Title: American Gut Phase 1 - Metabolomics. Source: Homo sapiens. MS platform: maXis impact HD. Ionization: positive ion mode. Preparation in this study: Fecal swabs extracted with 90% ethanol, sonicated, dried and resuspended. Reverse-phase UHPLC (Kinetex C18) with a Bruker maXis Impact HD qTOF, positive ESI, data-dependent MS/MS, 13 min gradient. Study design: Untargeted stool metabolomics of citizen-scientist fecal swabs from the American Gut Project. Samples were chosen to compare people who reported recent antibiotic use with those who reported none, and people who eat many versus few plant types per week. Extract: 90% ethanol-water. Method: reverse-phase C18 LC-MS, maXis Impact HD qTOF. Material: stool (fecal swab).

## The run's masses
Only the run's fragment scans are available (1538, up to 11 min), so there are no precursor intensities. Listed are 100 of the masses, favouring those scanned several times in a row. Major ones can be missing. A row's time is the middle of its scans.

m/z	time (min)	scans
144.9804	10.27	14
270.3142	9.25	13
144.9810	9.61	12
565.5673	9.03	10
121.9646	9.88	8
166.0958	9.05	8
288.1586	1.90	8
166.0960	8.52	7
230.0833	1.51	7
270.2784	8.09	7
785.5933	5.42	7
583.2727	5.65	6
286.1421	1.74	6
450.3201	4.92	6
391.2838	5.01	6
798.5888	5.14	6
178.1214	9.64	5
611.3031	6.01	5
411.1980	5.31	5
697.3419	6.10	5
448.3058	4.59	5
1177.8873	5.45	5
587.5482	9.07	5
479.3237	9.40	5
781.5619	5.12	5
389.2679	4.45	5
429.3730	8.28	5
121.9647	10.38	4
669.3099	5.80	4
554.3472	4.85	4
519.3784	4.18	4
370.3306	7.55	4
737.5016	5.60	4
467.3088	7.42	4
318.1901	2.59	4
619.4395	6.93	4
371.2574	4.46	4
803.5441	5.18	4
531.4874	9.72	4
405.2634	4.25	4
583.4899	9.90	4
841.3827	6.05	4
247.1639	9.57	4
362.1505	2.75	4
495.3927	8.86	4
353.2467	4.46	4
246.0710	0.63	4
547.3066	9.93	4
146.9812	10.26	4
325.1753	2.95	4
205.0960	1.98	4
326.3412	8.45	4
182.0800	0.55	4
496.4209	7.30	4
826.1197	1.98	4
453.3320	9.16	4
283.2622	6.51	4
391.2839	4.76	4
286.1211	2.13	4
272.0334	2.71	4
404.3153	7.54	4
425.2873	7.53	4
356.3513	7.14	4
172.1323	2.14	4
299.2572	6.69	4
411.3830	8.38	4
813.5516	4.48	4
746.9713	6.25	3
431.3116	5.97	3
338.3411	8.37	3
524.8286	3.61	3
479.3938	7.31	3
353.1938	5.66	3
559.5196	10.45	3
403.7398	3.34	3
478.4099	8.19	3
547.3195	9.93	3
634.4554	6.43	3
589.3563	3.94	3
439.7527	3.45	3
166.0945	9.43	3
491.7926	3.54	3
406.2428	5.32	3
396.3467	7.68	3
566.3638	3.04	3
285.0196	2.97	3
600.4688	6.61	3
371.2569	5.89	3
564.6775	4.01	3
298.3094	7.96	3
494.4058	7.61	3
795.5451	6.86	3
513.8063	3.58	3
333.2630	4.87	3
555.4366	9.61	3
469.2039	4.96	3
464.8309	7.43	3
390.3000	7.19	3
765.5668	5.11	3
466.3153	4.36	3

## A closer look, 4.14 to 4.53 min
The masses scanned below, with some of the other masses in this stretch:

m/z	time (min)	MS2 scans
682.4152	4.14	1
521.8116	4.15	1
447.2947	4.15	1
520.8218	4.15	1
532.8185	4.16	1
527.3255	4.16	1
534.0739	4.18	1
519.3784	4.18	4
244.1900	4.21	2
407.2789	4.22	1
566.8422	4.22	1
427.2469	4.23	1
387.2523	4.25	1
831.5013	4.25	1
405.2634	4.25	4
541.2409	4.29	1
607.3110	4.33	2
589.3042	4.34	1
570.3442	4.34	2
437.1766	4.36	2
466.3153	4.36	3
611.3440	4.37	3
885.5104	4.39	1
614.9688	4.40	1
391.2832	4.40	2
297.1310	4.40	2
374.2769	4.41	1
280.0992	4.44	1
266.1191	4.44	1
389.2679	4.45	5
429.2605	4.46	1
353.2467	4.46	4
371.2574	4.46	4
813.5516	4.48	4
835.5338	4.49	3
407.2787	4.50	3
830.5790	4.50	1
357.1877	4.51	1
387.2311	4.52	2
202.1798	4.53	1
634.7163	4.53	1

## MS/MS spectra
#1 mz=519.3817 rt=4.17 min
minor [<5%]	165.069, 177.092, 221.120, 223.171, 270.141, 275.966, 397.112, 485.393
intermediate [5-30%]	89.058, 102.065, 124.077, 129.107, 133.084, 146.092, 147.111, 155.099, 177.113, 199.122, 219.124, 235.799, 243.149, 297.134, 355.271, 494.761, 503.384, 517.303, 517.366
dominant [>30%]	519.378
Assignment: Ion formula C30H51N2O5+; adduct and structure open. A better scan would help confirm this. Confidence 0.91.
Ranked candidates:
CC(CCC(=O)NC(CCCCN)C(=O)O)C12CCC3C4C(O)CC5CC(O)CCC5(C)C4CCC31C2 as [M+H]+, p=0.20
Lys-bMCA, CC(CCC(=O)NC(CCCCN)C(=O)O)C1CCC2C3C(O)C(O)C4CC(O)CCC4(C)C3CCC12C as [M+H-H2O]+ (in silico), p=0.09
something else, p=0.71
Peak formulas, by exact mass:
124.077 C7H10NO+
147.111 C6H15N2O2+
165.069 C13H9+
177.092 C11H13O2+
199.122 C13H15N2+
243.149 C15H19N2O+
355.271 C23H35N2O+ (C7H16O4 lost)
519.378 C30H51N2O5+ (precursor)

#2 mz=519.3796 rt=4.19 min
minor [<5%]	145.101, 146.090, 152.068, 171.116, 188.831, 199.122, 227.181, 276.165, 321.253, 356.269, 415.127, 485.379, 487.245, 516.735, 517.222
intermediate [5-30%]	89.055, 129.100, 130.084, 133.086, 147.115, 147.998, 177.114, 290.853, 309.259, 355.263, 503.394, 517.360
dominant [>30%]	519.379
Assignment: Ion formula C30H51N2O5+; adduct and structure open. A better scan would help confirm this.

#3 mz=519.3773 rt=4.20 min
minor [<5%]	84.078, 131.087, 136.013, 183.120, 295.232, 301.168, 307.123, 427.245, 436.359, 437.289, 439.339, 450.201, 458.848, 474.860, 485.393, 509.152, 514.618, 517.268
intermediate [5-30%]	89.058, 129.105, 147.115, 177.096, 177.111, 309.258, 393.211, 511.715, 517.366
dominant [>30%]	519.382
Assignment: Ion formula C30H51N2O5+; adduct and structure open. A better scan would help confirm this.

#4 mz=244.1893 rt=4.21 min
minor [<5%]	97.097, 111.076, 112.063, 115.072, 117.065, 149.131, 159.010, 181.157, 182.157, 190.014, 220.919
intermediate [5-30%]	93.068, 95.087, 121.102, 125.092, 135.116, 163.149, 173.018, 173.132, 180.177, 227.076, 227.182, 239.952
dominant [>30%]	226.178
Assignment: C13H26NO3+; most likely C13H25NO3 as [M+H]+. No structure assigned. A better scan would help confirm this. Confidence 0.79.
Ranked candidates for C13H25NO3 [M+H]+:
N-Undecanoylglycine, CCCCCCCCCCC(=O)NCC(=O)O, p=0.22
something else, p=0.78
Peak formulas, by exact mass:
93.068 C7H9+
121.102 C9H13+
135.116 C10H15+
149.131 C11H17+
163.149 C12H19+
173.132 C13H17+
181.157 C12H21O+ (CH5NO2 lost)
226.178 C13H24NO2+ (H2O lost)

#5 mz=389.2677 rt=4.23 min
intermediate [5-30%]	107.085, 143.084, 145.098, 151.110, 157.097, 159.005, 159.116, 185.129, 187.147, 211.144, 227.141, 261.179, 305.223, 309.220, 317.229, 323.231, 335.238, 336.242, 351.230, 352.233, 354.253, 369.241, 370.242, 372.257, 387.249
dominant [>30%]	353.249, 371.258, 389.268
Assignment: Ion formula C24H37O4+; adduct and structure open.

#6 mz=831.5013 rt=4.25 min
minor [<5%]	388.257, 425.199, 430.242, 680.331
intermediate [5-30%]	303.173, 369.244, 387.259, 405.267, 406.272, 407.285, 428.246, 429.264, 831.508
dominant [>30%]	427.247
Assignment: Best ion formula, uncertain: C48H72NaO10+. Confidence 0.87. Likely class: Steroids and steroid derivatives.

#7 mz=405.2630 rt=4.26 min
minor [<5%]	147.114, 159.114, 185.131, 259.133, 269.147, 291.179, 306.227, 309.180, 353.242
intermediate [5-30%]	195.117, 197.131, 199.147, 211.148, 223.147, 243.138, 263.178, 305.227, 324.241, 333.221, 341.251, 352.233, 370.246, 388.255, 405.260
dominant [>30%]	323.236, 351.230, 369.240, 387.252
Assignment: Neutral formula C24H36O5 ([M+H]+); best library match 3a-7,12-diketo-cholanic-acid, SMILES CC(CCC(=O)O)C1CCC2C3C(=O)CC4CC(O)CCC4(C)C3CC(=O)C12C. Stereochemistry is not determined. Compound class: Lipids and lipid-like molecules > Steroids and steroid derivatives.
Peak formulas, by exact mass:
185.131 C14H17+
195.117 C15H15+
197.131 C15H17+
199.147 C15H19+
211.148 C16H19+ (C8H18O5 lost)
243.138 C16H19O2+ (C8H18O3 lost)
259.133 C16H19O3+ (C8H18O2 lost)
305.227 C23H29+
309.180 C21H25O2+
323.236 C23H31O+
333.221 C24H29O+
351.230 C24H31O2+ (3 H2O lost)
369.240 C24H33O3+ (2 H2O lost)
387.252 C24H35O4+ (H2O lost)
405.260 C24H37O5+ (precursor)

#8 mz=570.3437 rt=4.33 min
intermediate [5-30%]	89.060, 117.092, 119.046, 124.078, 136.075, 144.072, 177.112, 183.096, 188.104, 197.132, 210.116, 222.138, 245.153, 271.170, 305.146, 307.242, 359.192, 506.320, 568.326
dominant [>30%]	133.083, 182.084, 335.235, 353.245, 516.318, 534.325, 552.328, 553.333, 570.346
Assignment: Mass differences fit H2O to 552.328, 2 H2O to 534.325. Low-mass fragments fit 117.092 C6H13O2+, 89.060 C4H9O2+. Possible markers: 89.060 (polyethylene glycol unit).

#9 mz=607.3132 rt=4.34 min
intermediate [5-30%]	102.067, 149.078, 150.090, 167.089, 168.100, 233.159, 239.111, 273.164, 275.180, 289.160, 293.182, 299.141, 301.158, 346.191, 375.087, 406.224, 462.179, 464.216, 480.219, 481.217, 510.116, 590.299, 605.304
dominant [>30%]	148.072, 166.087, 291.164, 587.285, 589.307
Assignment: C33H43N4O7+; most likely C33H42N4O7 as [M+H]+. No structure assigned. Confidence 0.79. Likely class: Tetrapyrroles and derivatives. A better scan would help confirm this.
Peak formulas, by exact mass:
150.090 C9H12NO+
166.087 C9H12NO2+
168.100 C9H14NO2+
233.159 C9H21N4O3+
273.164 C21H21+
275.180 C21H23+
289.160 C21H21O+
291.164 C11H23N4O5+
299.141 C22H19O+
301.158 C22H21O+
346.191 C22H24N3O+
375.087 C22H15O6+
480.219 C31H30NO4+
481.217 C28H33O7+ (C5H10N4 lost)

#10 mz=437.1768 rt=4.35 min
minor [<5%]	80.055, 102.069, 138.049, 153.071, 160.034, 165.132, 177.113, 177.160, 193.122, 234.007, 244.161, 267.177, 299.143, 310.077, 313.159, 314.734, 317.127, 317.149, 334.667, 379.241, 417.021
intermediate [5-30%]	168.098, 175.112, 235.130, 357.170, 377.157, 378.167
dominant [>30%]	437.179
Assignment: Best ion formula, uncertain: C20H30NaO9+. A better scan would help confirm this.

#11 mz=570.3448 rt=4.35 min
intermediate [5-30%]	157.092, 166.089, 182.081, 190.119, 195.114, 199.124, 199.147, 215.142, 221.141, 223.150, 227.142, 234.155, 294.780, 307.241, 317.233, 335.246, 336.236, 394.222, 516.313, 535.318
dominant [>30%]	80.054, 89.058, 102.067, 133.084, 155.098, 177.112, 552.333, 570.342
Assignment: C33H48NO7+; most likely C33H47NO7 as [M+H]+. No structure assigned. A better scan would help confirm this. Confidence 0.77.
Peak formulas, by exact mass:
182.081 C9H12NO3+
195.114 C15H15+
199.147 C15H19+
215.142 C15H19O+
227.142 C16H19O+
307.241 C23H31+
336.236 C16H34NO6+
394.222 C21H32NO6+ (C12H16O lost)
516.313 C33H42NO4+ (3 H2O lost)
552.333 C33H46NO6+ (H2O lost)
570.342 C33H48NO7+ (precursor)

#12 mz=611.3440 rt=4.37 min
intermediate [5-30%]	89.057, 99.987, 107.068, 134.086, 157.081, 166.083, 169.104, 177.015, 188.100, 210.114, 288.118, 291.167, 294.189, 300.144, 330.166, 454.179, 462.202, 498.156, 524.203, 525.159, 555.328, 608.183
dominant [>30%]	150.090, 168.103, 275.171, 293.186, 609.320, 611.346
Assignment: C33H47N4O7+; most likely C33H46N4O7 as [M+H]+. No structure assigned. A better scan would help confirm this. Confidence 0.77.
Peak formulas, by exact mass:
150.090 C9H12NO+
188.100 C7H14N3O3+
275.171 C11H23N4O4+
288.118 C11H18N3O6+
300.144 C14H22NO6+
454.179 C25H28NO7+ (C8H19N3 lost)
611.346 C33H47N4O7+ (precursor)

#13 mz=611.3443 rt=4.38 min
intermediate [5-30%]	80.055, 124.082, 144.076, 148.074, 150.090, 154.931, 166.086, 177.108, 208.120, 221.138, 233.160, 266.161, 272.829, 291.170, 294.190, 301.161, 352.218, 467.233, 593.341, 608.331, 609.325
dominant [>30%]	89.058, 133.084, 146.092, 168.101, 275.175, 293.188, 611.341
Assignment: C33H47N4O7+; most likely C33H46N4O7 as [M+H]+. No structure assigned. A better scan would help confirm this. Confidence 0.77.
Peak formulas, by exact mass:
144.076 C5H10N3O2+
146.092 C5H12N3O2+
148.074 C9H10NO+
150.090 C9H12NO+
166.086 C9H12NO2+
168.101 C9H14NO2+
233.160 C9H21N4O3+
275.175 C16H23N2O2+
293.188 C21H25O+
301.161 C15H25O6+
467.233 C30H31N2O3+
611.341 C33H47N4O7+ (precursor)

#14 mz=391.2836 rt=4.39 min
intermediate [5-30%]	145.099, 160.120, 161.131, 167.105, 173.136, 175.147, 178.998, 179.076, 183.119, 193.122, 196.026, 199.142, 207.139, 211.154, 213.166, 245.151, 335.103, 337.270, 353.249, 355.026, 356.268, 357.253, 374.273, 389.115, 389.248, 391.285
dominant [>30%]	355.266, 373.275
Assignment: Ion formula C24H39O4+; adduct and structure open.

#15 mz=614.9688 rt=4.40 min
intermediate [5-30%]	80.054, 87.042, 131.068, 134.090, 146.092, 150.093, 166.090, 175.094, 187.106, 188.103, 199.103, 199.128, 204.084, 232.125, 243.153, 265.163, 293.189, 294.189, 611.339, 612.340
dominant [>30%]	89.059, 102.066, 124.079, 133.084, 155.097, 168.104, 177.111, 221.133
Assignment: Low-mass fragments fit 89.059 C4H9O2+, 87.042 C4H7O2+. Possible markers: 89.059 (polyethylene glycol unit).

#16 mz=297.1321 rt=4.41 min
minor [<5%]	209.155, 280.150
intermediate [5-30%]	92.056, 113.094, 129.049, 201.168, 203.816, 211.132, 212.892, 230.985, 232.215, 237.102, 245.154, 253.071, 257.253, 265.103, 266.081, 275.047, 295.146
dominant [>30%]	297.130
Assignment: Best ion formula, uncertain: C13H22NaO6+. A better scan would help confirm this.

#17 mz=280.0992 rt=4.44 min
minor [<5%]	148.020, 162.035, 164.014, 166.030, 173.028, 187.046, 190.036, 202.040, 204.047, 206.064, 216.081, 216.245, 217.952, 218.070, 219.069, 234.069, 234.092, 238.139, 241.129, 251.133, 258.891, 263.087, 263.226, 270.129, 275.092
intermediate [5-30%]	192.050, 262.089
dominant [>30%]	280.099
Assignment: Ion formula C14H18NO3S+; adduct and structure open. A better scan would help confirm this. Confidence 0.92.
Peak formulas, by exact mass:
148.020 C8H6NS+ (C6H12O3 lost)
162.035 C9H8NS+ (C5H10O3 lost)
164.014 C8H6NOS+ (C6H12O2 lost)
166.030 C8H8NOS+ (C6H10O2 lost)
204.047 C11H10NOS+ (C3H8O2 lost)
206.064 C11H12NOS+ (C3H6O2 lost)
216.081 C13H14NS+ (CH2O2 + H2O lost)
234.092 C13H16NOS+ (CH2O2 lost)
262.089 C14H16NO2S+ (H2O lost)
280.099 C14H18NO3S+ (precursor)

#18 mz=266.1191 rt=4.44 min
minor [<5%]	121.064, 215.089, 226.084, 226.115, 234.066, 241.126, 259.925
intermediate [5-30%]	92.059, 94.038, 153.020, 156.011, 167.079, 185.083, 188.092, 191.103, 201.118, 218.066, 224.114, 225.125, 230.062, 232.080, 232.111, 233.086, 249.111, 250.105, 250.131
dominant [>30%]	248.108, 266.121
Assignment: C14H20NO2S+; most likely C14H19NO2S as [M+H]+. No structure assigned. A better scan would help confirm this. Confidence 0.73.
Peak formulas, by exact mass:
121.064 C8H9O+ (C6H11NOS lost)
156.011 C6H6NO2S+ (C8H14 lost)
232.080 C13H14NOS+
248.108 C14H18NOS+ (H2O lost)
266.121 C14H20NO2S+ (precursor)

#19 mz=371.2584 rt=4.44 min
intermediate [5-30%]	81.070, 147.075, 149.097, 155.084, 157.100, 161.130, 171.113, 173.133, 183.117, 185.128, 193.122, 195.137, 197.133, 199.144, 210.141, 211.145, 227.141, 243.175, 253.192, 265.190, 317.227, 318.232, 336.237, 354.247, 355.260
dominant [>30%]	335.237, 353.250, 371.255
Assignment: Ion formula C24H35O3+; adduct and structure open. Possibly formed in the source.

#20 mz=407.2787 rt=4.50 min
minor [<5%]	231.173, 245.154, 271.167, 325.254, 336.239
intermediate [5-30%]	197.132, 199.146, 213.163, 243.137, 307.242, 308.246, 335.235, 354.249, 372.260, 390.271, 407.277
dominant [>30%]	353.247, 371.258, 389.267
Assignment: C24H38O5, [M+H]+: 3-alpha-7-beta-12-keto or an isomer (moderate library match). CC(CCC(=O)O)C1CCC2C3C(O)CC4CC(O)CCC4(C)C3CC(=O)C12C The spectrum does not separate it from 7-Ketodeoxycholic acid (CC(CCC(=O)O)C1CCC2C3C(=O)CC4CC(O)CCC4(C)C3CC(O)C12C). Class: Steroids and steroid derivatives.
Peak formulas, by exact mass:
197.132 C15H17+
199.146 C15H19+
213.163 C16H21+ (C8H18O5 lost)
231.173 C16H23O+ (C8H16O4 lost)
245.154 C16H21O2+ (C8H18O3 lost)
307.242 C23H31+
325.254 C23H33O+
353.247 C24H33O2+ (3 H2O lost)
371.258 C24H35O3+ (2 H2O lost)
389.267 C24H37O4+ (H2O lost)
407.277 C24H39O5+ (precursor)

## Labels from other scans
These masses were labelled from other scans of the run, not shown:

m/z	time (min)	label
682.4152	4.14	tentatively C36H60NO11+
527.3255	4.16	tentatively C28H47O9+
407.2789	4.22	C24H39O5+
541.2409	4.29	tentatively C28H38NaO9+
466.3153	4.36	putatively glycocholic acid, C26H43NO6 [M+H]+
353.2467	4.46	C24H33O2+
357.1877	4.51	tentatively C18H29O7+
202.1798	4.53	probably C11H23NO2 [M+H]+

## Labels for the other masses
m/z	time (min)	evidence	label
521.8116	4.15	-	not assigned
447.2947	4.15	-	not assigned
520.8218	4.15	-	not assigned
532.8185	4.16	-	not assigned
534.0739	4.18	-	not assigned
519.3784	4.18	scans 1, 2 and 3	probably C30H51N2O5+
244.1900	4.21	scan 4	probably C13H25NO3 [M+H]+
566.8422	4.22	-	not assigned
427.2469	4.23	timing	probably [M+Na]+ of the molecule that gives 405.2634 (putatively 3a-7,12-diketo-cholanic-acid)
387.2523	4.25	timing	probably [M+H-H2O]+ of the molecule that gives 405.2634 (putatively 3a-7,12-diketo-cholanic-acid)
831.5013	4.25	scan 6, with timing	probably [2M+Na]+ of the molecule that gives 405.2634 (putatively 3a-7,12-diketo-cholanic-acid)
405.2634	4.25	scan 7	putatively 3a-7,12-diketo-cholanic-acid, C24H36O5 [M+H]+
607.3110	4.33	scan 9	probably C33H42N4O7 [M+H]+
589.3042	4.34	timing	probably [M+H-H2O]+ of the molecule that gives 607.3110 (C33H42N4O7)
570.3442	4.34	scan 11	probably C33H47NO7 [M+H]+, in a PEG-type series, so probably a contaminant
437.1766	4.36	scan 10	tentatively C20H30NaO9+
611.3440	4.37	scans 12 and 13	probably C33H46N4O7 [M+H]+
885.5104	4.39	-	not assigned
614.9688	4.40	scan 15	not assigned
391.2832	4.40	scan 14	probably C24H39O4+
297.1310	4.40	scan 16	tentatively C13H22NaO6+
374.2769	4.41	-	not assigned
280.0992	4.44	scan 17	probably C14H18NO3S+
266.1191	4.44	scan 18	probably C14H19NO2S [M+H]+
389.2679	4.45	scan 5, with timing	probably [M+H-H2O]+ of the molecule that gives 407.2787 (tentatively 3-alpha-7-beta-12-keto or an isomer)
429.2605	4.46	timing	probably [M+Na]+ of the molecule that gives 407.2787 (tentatively 3-alpha-7-beta-12-keto or an isomer)
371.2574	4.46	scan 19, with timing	probably [M+H-2H2O]+ of the molecule that gives 407.2787 (tentatively 3-alpha-7-beta-12-keto or an isomer)
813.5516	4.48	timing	probably [2M+H]+ of the molecule that gives 407.2787 (tentatively 3-alpha-7-beta-12-keto or an isomer)
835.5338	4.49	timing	probably [2M+Na]+ of the molecule that gives 407.2787 (tentatively 3-alpha-7-beta-12-keto or an isomer)
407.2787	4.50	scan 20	tentatively 3-alpha-7-beta-12-keto or an isomer, C24H38O5 [M+H]+
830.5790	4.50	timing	probably [2M+NH4]+ of the molecule that gives 407.2787 (tentatively 3-alpha-7-beta-12-keto or an isomer)
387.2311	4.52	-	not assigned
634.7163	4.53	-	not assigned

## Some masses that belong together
- At 4.25 min, 4 masses probably come from one molecule, putatively 3a-7,12-diketo-cholanic-acid (C24H36O5): 405.2634 [M+H]+, 427.2469 [M+Na]+, 387.2523 [M+H-H2O]+ and 831.5013 [2M+Na]+.
- At 4.33 min, 2 masses probably come from one molecule, C33H42N4O7: 607.3110 [M+H]+ and 589.3042 [M+H-H2O]+.
- At 4.50 min, 7 masses probably come from one molecule, tentatively 3-alpha-7-beta-12-keto or an isomer (C24H38O5): 407.2787 [M+H]+, 429.2605 [M+Na]+, 389.2679 [M+H-H2O]+, 371.2574 [M+H-2H2O]+, 813.5516 [2M+H]+, 835.5338 [2M+Na]+ and 830.5790 [2M+NH4]+.